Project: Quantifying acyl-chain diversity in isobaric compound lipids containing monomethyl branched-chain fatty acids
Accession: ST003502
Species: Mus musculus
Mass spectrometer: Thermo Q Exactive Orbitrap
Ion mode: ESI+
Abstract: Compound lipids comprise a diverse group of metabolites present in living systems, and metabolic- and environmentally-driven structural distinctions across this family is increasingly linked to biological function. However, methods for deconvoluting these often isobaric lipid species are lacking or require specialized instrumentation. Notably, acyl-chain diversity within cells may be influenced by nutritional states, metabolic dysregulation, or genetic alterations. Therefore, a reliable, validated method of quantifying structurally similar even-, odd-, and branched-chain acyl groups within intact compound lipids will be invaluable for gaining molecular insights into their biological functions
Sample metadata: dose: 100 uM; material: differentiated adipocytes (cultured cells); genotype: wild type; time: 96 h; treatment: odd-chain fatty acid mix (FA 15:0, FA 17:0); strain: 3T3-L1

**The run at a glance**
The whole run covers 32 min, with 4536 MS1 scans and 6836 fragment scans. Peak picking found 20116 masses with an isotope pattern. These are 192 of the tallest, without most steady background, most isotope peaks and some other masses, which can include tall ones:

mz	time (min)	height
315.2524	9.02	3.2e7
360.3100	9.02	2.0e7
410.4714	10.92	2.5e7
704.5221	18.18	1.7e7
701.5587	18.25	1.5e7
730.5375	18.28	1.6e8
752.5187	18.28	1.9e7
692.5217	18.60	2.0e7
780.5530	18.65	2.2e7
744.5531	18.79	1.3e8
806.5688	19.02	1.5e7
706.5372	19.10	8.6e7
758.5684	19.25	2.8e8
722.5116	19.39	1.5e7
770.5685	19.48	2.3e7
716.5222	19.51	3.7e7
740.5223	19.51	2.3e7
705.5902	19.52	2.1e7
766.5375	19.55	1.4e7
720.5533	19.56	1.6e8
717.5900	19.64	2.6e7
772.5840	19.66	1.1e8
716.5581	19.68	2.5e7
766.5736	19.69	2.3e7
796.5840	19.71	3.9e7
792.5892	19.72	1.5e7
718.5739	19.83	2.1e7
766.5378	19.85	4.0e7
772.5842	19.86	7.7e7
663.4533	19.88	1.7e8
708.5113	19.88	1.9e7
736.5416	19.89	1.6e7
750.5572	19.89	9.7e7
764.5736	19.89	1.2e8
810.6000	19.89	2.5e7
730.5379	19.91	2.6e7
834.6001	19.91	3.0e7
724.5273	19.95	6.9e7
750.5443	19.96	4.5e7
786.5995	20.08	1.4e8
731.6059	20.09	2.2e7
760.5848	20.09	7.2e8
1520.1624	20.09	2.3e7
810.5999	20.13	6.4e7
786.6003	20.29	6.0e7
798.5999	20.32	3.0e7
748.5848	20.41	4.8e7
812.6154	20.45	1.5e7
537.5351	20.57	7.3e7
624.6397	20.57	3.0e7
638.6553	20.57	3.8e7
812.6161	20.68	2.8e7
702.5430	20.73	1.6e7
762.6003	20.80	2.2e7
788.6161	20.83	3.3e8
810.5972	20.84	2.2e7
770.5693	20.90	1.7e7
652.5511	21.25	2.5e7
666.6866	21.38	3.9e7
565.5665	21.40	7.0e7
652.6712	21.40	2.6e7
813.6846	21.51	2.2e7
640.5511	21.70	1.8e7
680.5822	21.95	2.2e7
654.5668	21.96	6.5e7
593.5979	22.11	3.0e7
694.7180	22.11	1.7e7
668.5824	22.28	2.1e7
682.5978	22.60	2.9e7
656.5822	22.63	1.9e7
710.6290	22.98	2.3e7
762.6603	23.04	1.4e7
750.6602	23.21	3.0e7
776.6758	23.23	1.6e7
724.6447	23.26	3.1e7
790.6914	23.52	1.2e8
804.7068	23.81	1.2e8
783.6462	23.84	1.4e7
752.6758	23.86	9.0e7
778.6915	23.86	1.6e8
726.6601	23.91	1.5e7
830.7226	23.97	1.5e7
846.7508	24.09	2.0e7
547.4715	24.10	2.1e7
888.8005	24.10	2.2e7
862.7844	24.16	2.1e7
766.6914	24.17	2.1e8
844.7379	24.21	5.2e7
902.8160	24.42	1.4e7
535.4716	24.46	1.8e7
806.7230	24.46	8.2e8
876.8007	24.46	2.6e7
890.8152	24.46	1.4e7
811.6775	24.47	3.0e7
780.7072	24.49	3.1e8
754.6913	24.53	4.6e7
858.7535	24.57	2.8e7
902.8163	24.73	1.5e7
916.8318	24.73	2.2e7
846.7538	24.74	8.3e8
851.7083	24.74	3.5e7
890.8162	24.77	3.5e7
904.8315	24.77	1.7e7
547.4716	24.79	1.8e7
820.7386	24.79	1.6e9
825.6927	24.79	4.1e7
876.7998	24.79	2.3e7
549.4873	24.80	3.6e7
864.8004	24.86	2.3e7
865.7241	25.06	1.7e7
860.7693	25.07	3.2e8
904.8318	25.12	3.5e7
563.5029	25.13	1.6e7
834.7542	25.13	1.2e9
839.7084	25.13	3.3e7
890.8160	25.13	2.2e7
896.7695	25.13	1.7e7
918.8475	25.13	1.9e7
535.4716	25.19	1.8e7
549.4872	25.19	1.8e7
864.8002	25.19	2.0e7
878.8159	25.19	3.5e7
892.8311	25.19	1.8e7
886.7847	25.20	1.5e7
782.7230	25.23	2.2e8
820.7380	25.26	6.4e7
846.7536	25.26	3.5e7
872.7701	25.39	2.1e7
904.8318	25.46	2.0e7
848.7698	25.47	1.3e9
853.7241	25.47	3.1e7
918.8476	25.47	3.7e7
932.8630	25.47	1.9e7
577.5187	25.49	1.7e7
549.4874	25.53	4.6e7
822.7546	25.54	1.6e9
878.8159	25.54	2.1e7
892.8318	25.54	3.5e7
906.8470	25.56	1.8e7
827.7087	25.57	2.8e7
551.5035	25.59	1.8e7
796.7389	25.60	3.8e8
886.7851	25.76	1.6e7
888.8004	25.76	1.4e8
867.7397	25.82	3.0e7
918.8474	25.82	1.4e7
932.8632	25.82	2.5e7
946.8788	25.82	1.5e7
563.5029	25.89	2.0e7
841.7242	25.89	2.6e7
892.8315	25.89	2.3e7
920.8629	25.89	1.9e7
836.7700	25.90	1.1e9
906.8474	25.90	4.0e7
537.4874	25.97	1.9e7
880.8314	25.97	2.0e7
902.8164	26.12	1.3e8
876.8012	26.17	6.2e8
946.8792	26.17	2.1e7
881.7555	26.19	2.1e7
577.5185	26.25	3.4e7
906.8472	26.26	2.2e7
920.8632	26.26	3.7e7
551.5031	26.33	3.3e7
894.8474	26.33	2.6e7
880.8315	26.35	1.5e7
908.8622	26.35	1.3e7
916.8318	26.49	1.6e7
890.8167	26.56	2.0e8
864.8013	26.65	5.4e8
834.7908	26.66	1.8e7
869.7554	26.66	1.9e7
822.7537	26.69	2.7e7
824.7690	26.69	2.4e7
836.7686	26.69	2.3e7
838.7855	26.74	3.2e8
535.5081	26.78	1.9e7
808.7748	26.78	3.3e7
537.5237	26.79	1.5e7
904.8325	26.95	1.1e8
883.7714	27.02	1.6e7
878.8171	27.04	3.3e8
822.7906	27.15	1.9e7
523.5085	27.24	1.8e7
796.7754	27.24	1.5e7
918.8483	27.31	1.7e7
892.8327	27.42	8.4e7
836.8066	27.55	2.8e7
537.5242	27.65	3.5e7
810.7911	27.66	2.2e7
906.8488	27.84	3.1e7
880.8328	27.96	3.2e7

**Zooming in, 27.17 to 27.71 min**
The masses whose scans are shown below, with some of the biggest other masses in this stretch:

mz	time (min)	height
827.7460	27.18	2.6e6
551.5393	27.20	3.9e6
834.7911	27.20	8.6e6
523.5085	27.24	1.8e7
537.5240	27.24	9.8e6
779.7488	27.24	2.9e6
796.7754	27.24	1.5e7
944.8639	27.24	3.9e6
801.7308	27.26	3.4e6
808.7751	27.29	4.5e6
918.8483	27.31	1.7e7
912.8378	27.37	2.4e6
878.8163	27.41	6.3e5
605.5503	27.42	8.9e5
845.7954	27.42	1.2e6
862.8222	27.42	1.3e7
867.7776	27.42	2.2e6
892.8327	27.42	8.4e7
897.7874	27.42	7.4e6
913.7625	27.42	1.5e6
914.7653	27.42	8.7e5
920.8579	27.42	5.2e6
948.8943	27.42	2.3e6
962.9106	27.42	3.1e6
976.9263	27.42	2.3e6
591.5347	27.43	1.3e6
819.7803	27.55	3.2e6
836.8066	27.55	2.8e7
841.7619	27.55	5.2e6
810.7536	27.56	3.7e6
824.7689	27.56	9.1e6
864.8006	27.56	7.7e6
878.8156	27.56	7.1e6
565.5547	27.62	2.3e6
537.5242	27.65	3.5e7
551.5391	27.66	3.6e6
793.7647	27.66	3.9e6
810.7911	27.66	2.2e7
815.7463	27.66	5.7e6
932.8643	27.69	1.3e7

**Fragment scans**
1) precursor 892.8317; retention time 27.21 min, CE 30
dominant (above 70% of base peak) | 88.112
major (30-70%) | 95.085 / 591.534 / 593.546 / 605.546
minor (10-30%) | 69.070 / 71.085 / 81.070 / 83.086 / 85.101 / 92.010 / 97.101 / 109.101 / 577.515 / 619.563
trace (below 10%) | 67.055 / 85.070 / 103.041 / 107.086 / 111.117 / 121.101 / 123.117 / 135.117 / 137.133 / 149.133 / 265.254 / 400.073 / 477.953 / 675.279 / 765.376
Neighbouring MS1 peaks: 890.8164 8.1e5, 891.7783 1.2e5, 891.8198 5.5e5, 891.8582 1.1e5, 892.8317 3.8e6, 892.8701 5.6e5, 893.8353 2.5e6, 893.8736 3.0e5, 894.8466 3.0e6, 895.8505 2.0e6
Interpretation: Ion formula C56H110NO6+; adduct and structure open. Likely class: Glycerolipids.
Fragment ions:
619.563 C40H75O4+
591.534 C38H71O4+
137.133 C10H17+
135.117 C10H15+
123.117 C9H15+
121.101 C9H13+
111.117 C8H15+
109.101 C8H13+
97.101 C7H13+
95.085 C7H11+
85.101 C6H13+
83.086 C6H11+
81.070 C6H9+
71.085 C5H11+
69.070 C5H9+
67.055 C5H7+

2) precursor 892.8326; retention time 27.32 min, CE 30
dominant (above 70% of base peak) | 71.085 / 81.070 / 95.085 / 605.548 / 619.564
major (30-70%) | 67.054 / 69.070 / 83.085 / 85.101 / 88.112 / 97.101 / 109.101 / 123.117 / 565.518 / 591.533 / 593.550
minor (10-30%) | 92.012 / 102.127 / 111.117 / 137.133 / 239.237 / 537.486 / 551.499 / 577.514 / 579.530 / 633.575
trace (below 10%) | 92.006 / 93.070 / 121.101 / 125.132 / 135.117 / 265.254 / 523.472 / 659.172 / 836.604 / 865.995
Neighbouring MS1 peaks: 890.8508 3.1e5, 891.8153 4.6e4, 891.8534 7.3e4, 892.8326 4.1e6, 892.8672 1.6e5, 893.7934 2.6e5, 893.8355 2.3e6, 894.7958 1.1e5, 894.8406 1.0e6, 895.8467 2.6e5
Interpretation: Ion formula C56H110NO6+; adduct and structure open.
Fragment ions:
619.564 C40H75O4+
605.548 C39H73O4+
593.550 C38H73O4+
591.533 C38H71O4+
565.518 C36H69O4+
537.486 C34H65O4+
523.472 C33H63O4+
239.237 C16H31O+
137.133 C10H17+
135.117 C10H15+
125.132 C9H17+
123.117 C9H15+
121.101 C9H13+
111.117 C8H15+
109.101 C8H13+
97.101 C7H13+
95.085 C7H11+
93.070 C7H9+
85.101 C6H13+
83.085 C6H11+
81.070 C6H9+
71.085 C5H11+
69.070 C5H9+
67.054 C5H7+

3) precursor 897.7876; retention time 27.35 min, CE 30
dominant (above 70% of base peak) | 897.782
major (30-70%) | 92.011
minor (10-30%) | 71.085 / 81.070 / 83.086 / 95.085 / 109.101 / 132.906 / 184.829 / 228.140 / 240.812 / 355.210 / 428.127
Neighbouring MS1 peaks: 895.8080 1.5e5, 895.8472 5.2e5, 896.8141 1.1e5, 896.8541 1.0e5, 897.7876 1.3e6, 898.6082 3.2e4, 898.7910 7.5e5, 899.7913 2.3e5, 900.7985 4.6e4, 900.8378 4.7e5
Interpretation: Elutes with scan 1, and together they fit one molecule, C56H106O6, as [M+NH4]+ there and [M+Na]+ here. That would make the ion C56H106NaO6+.
Fragment ions:
897.782 C56H106NaO6+ precursor
355.210 C19H31O6+
109.101 C8H13+
95.085 C7H11+
83.086 C6H11+
81.070 C6H9+
71.085 C5H11+

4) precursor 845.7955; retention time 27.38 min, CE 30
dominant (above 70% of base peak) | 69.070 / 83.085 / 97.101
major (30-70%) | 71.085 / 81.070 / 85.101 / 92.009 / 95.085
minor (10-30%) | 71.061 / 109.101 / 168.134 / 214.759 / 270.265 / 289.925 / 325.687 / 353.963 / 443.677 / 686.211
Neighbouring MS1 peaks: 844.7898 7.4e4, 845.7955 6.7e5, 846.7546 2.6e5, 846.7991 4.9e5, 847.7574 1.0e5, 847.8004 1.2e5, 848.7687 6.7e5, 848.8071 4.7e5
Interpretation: Best ion formula, uncertain: C55H105O5+. Likely class: Glycerolipids.
Fragment ions:
109.101 C8H13+
97.101 C7H13+
95.085 C7H11+
85.101 C6H13+
83.085 C6H11+
81.070 C6H9+
71.085 C5H11+
69.070 C5H9+

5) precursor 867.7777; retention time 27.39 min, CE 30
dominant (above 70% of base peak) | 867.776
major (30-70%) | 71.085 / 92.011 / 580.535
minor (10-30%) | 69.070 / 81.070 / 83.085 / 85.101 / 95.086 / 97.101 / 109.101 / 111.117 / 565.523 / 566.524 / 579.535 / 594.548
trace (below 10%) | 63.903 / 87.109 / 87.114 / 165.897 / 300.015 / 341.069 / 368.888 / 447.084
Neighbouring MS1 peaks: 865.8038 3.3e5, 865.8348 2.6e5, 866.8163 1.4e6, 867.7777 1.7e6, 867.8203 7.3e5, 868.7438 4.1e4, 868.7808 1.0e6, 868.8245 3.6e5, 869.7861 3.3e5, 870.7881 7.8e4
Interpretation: Elutes with scan 4, and the two masses fit one molecule, C55H104O5, as [M+H]+ there and [M+Na]+ here. That would make the ion C55H104NaO5+.
Fragment ions:
867.776 C55H104NaO5+ precursor
579.535 C37H71O4+
111.117 C8H15+
109.101 C8H13+
97.101 C7H13+
95.086 C7H11+
85.101 C6H13+
83.085 C6H11+
81.070 C6H9+
71.085 C5H11+
69.070 C5H9+

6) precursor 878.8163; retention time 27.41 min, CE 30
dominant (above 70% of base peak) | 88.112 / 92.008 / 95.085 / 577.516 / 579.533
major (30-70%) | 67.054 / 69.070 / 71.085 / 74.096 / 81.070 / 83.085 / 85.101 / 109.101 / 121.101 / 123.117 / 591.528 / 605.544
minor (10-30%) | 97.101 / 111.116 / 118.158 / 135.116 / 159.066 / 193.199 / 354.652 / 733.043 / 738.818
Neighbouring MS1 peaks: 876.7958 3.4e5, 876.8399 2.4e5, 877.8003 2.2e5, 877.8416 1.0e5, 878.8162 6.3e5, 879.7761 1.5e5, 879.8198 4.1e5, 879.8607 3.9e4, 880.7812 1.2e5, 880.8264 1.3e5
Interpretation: Ion formula C55H108NO6+; adduct and structure open. Likely class: Glycerolipids.
Fragment ions:
579.533 C37H71O4+
135.116 C10H15+
123.117 C9H15+
121.101 C9H13+
111.116 C8H15+
109.101 C8H13+
97.101 C7H13+
95.085 C7H11+
85.101 C6H13+
83.085 C6H11+
81.070 C6H9+
71.085 C5H11+
69.070 C5H9+
67.054 C5H7+

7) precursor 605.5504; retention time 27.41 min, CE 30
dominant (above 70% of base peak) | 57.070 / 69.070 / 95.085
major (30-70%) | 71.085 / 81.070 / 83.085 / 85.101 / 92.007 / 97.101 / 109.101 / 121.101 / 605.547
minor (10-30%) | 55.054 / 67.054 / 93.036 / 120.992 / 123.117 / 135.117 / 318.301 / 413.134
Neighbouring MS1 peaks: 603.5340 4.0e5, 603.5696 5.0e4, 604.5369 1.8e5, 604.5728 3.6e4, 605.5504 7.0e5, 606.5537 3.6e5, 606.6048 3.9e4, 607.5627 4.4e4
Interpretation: Ion formula C39H73O4+; adduct and structure open. Likely class: Glycerolipids.
Fragment ions:
605.547 C39H73O4+ precursor
135.117 C10H15+
123.117 C9H15+
121.101 C9H13+
109.101 C8H13+
97.101 C7H13+
95.085 C7H11+
85.101 C6H13+
83.085 C6H11+
81.070 C6H9+
71.085 C5H11+
69.070 C5H9+
67.054 C5H7+
57.070 C4H9+
55.054 C4H7+

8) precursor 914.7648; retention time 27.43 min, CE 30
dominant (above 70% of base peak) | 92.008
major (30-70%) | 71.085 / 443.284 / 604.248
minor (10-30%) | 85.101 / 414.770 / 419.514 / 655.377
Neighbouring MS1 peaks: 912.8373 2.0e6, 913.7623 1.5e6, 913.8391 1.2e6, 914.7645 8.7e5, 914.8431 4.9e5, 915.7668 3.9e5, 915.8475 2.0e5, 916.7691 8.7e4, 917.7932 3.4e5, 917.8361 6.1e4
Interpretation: Low-mass fragments fit 85.101 C6H13+, 71.085 C5H11+.

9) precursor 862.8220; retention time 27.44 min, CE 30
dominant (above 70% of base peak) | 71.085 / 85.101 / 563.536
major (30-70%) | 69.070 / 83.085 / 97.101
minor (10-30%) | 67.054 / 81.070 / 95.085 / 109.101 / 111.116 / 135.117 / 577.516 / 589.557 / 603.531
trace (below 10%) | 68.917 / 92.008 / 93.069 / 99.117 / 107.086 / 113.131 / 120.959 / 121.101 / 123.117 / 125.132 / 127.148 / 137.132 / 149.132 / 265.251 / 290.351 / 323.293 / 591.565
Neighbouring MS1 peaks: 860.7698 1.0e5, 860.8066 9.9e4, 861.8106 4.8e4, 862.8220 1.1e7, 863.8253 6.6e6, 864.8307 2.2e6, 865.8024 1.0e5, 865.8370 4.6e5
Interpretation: Comes out with scan 4, and the two masses fit one molecule, C55H104O5, as [M+H]+ there and [M+NH4]+ here. That would make the ion C55H108NO5+.
Fragment ions:
577.516 C37H69O4+
149.132 C11H17+
137.132 C10H17+
135.117 C10H15+
125.132 C9H17+
123.117 C9H15+
121.101 C9H13+
111.116 C8H15+
109.101 C8H13+
99.117 C7H15+
97.101 C7H13+
95.085 C7H11+
93.069 C7H9+
85.101 C6H13+
83.085 C6H11+
81.070 C6H9+
71.085 C5H11+
69.070 C5H9+
67.054 C5H7+

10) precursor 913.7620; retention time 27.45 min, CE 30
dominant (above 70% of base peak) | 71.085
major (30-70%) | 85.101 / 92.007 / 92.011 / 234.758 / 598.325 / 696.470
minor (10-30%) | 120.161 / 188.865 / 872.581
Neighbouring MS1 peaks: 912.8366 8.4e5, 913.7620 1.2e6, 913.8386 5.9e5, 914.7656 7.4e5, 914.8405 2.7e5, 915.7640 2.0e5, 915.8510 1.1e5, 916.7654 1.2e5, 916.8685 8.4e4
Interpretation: This mass peaks at the same time as that of scan 1, and the two masses fit one molecule, C56H106O6, as [M+NH4]+ there and [M+K]+ here. That would make the ion C56H106KO6+.

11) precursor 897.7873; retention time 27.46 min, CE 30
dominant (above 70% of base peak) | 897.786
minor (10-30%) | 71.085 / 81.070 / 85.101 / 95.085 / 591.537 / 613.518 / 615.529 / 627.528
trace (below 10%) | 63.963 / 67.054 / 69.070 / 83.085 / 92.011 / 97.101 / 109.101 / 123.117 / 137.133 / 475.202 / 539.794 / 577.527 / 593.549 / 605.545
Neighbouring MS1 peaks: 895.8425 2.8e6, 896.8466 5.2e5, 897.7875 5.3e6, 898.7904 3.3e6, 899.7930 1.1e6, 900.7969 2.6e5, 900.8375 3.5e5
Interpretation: This mass peaks at the same time as that of scan 1, and the two masses fit one molecule, C56H106O6, as [M+NH4]+ there and [M+Na]+ here. That would make the ion C56H106NaO6+.
Fragment ions:
897.786 C56H106NaO6+ precursor
605.545 C37H74NaO4+
593.549 C38H73O4+
137.133 C10H17+
123.117 C9H15+
109.101 C8H13+
97.101 C7H13+
95.085 C7H11+
85.101 C6H13+
83.085 C6H11+
81.070 C6H9+
71.085 C5H11+
69.070 C5H9+
67.054 C5H7+

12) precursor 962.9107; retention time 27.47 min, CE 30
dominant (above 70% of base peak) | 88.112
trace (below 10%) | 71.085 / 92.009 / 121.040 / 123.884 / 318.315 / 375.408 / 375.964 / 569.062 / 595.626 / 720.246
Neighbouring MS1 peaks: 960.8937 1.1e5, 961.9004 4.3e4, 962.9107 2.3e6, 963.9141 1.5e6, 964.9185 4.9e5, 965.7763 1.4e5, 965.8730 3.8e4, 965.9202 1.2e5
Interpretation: Best ion formula, uncertain: C61H120NO6+. Likely class: Glycerolipids.

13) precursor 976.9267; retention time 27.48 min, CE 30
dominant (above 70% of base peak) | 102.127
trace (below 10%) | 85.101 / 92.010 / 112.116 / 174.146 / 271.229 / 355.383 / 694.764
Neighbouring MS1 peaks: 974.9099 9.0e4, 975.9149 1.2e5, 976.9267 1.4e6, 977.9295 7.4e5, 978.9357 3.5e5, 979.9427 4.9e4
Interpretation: Best ion formula, uncertain: C62H122NO6+.
Fragment ions:
85.101 C6H13+

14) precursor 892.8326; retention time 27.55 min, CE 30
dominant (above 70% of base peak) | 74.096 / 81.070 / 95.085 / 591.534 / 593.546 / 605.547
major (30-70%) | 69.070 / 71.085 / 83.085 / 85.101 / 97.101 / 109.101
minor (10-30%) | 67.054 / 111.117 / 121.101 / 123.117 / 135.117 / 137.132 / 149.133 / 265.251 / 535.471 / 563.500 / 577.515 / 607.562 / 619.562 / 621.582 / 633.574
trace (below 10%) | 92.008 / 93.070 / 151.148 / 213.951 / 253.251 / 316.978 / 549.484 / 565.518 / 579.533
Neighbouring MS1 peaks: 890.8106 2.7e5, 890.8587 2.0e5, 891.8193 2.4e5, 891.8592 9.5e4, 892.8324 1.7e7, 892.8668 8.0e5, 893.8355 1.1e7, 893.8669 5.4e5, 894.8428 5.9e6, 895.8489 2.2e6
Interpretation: Ion formula C56H110NO6+; adduct and structure open.
Fragment ions:
621.582 C40H77O4+
591.534 C38H71O4+
579.533 C37H71O4+
565.518 C36H69O4+
535.471 C34H63O4+
253.251 C17H33O+
151.148 C11H19+
149.133 C11H17+
137.132 C10H17+
135.117 C10H15+
123.117 C9H15+
121.101 C9H13+
111.117 C8H15+
109.101 C8H13+
97.101 C7H13+
95.085 C7H11+
93.070 C7H9+
85.101 C6H13+
83.085 C6H11+
81.070 C6H9+
71.085 C5H11+
69.070 C5H9+
67.054 C5H7+

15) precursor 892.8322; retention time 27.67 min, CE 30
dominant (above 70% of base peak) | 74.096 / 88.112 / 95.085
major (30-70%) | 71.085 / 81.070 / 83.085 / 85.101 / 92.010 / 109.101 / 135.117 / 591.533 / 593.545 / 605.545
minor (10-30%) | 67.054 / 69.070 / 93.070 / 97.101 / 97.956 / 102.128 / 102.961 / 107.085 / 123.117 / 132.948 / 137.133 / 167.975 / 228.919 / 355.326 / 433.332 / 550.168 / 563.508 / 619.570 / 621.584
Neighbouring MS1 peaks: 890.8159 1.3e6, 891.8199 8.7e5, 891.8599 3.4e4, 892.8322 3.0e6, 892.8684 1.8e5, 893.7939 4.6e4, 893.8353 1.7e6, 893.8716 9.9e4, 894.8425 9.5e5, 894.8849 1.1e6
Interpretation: Best ion formula, uncertain: C56H110NO6+.
Fragment ions:
591.533 C38H71O4+
433.332 C27H45O4+
137.133 C10H17+
135.117 C10H15+
123.117 C9H15+
109.101 C8H13+
107.085 C8H11+
97.101 C7H13+
95.085 C7H11+
93.070 C7H9+
85.101 C6H13+
83.085 C6H11+
81.070 C6H9+
71.085 C5H11+
69.070 C5H9+
67.054 C5H7+

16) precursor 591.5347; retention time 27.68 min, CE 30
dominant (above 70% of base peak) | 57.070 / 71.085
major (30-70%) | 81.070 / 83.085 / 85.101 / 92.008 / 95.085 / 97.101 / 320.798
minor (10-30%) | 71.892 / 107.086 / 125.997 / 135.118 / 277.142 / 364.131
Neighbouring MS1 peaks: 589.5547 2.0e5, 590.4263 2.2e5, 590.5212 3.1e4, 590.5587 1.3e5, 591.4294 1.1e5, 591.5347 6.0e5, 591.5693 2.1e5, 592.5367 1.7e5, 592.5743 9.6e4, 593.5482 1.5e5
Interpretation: C38H71O4+; most likely C38H72O5 as [M+H-H2O]+. No structure assigned. Likely class: Glycerolipids.
Fragment ions:
107.086 C8H11+
97.101 C7H13+
95.085 C7H11+
85.101 C6H13+
83.085 C6H11+
81.070 C6H9+
71.085 C5H11+
57.070 C4H9+

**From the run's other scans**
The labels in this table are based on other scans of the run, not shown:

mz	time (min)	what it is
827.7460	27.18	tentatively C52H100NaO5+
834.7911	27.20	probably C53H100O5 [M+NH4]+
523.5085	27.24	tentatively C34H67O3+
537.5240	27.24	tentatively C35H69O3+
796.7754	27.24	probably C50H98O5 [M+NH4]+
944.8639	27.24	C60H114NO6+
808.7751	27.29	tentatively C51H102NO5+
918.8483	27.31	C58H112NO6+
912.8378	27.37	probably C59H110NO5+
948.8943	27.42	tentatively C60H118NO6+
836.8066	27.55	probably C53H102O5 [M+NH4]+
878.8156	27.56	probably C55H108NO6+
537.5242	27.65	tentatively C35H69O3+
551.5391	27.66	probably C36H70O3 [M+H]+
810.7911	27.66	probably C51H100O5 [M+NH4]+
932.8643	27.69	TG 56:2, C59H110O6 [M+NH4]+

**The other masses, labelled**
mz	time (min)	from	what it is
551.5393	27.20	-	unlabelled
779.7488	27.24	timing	probably [M+H]+ of the molecule that gives 796.7754 (C50H98O5)
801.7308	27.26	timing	probably [M+Na]+ of the molecule that gives 796.7754 (C50H98O5)
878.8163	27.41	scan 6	C55H108NO6+
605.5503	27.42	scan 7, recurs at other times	C39H73O4+ (perhaps background, or a peak's tail)
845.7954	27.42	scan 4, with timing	probably [M+H]+ of the molecule that gives 862.8222 (tentatively C55H104O5)
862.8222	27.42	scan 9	tentatively C55H108NO5+, which with 845.7954 and 867.7776 fits [M+NH4]+ of C55H104O5
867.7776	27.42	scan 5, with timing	probably [M+Na]+ of the molecule that gives 862.8222 (tentatively C55H104O5)
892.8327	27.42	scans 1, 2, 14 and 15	C56H110NO6+, which with 897.7874 and 913.7625 fits [M+NH4]+ of C56H106O6
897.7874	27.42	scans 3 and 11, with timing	probably [M+Na]+ of the molecule that gives 892.8327 (C56H106O6)
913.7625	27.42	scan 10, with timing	probably [M+K]+ of the molecule that gives 892.8327 (C56H106O6)
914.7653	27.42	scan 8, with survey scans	probably an isotope peak of 913.7625
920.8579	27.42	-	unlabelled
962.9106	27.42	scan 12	tentatively C61H120NO6+
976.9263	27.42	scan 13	tentatively C62H122NO6+
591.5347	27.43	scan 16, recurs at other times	probably C38H72O5 [M+H-H2O]+ (perhaps background, or a peak's tail)
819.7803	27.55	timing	probably [M+H]+ of the molecule that gives 836.8066 (C53H102O5)
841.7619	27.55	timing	probably [M+Na]+ of the molecule that gives 836.8066 (C53H102O5)
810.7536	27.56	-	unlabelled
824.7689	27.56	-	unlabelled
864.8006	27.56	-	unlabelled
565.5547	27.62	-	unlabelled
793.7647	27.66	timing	probably [M+H]+ of the molecule that gives 810.7911 (C51H100O5)
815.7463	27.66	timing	probably [M+Na]+ of the molecule that gives 810.7911 (C51H100O5)

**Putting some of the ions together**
- At 27.24 min, 3 masses probably come from one molecule, C50H98O5: 796.7754 [M+NH4]+, 779.7488 [M+H]+ and 801.7308 [M+Na]+.
- At 27.42 min, 3 masses probably come from one molecule, C56H106O6: 892.8327 [M+NH4]+, 897.7874 [M+Na]+ and 913.7625 [M+K]+.
- At 27.42 min, 3 masses probably come from one molecule, C55H104O5: 862.8222 [M+NH4]+, 845.7954 [M+H]+ and 867.7776 [M+Na]+.
- At 27.55 min, 3 masses probably come from one molecule, C53H102O5: 836.8066 [M+NH4]+, 819.7803 [M+H]+ and 841.7619 [M+Na]+.
- At 27.66 min, 3 masses probably come from one molecule, C51H100O5: 810.7911 [M+NH4]+, 793.7647 [M+H]+ and 815.7463 [M+Na]+.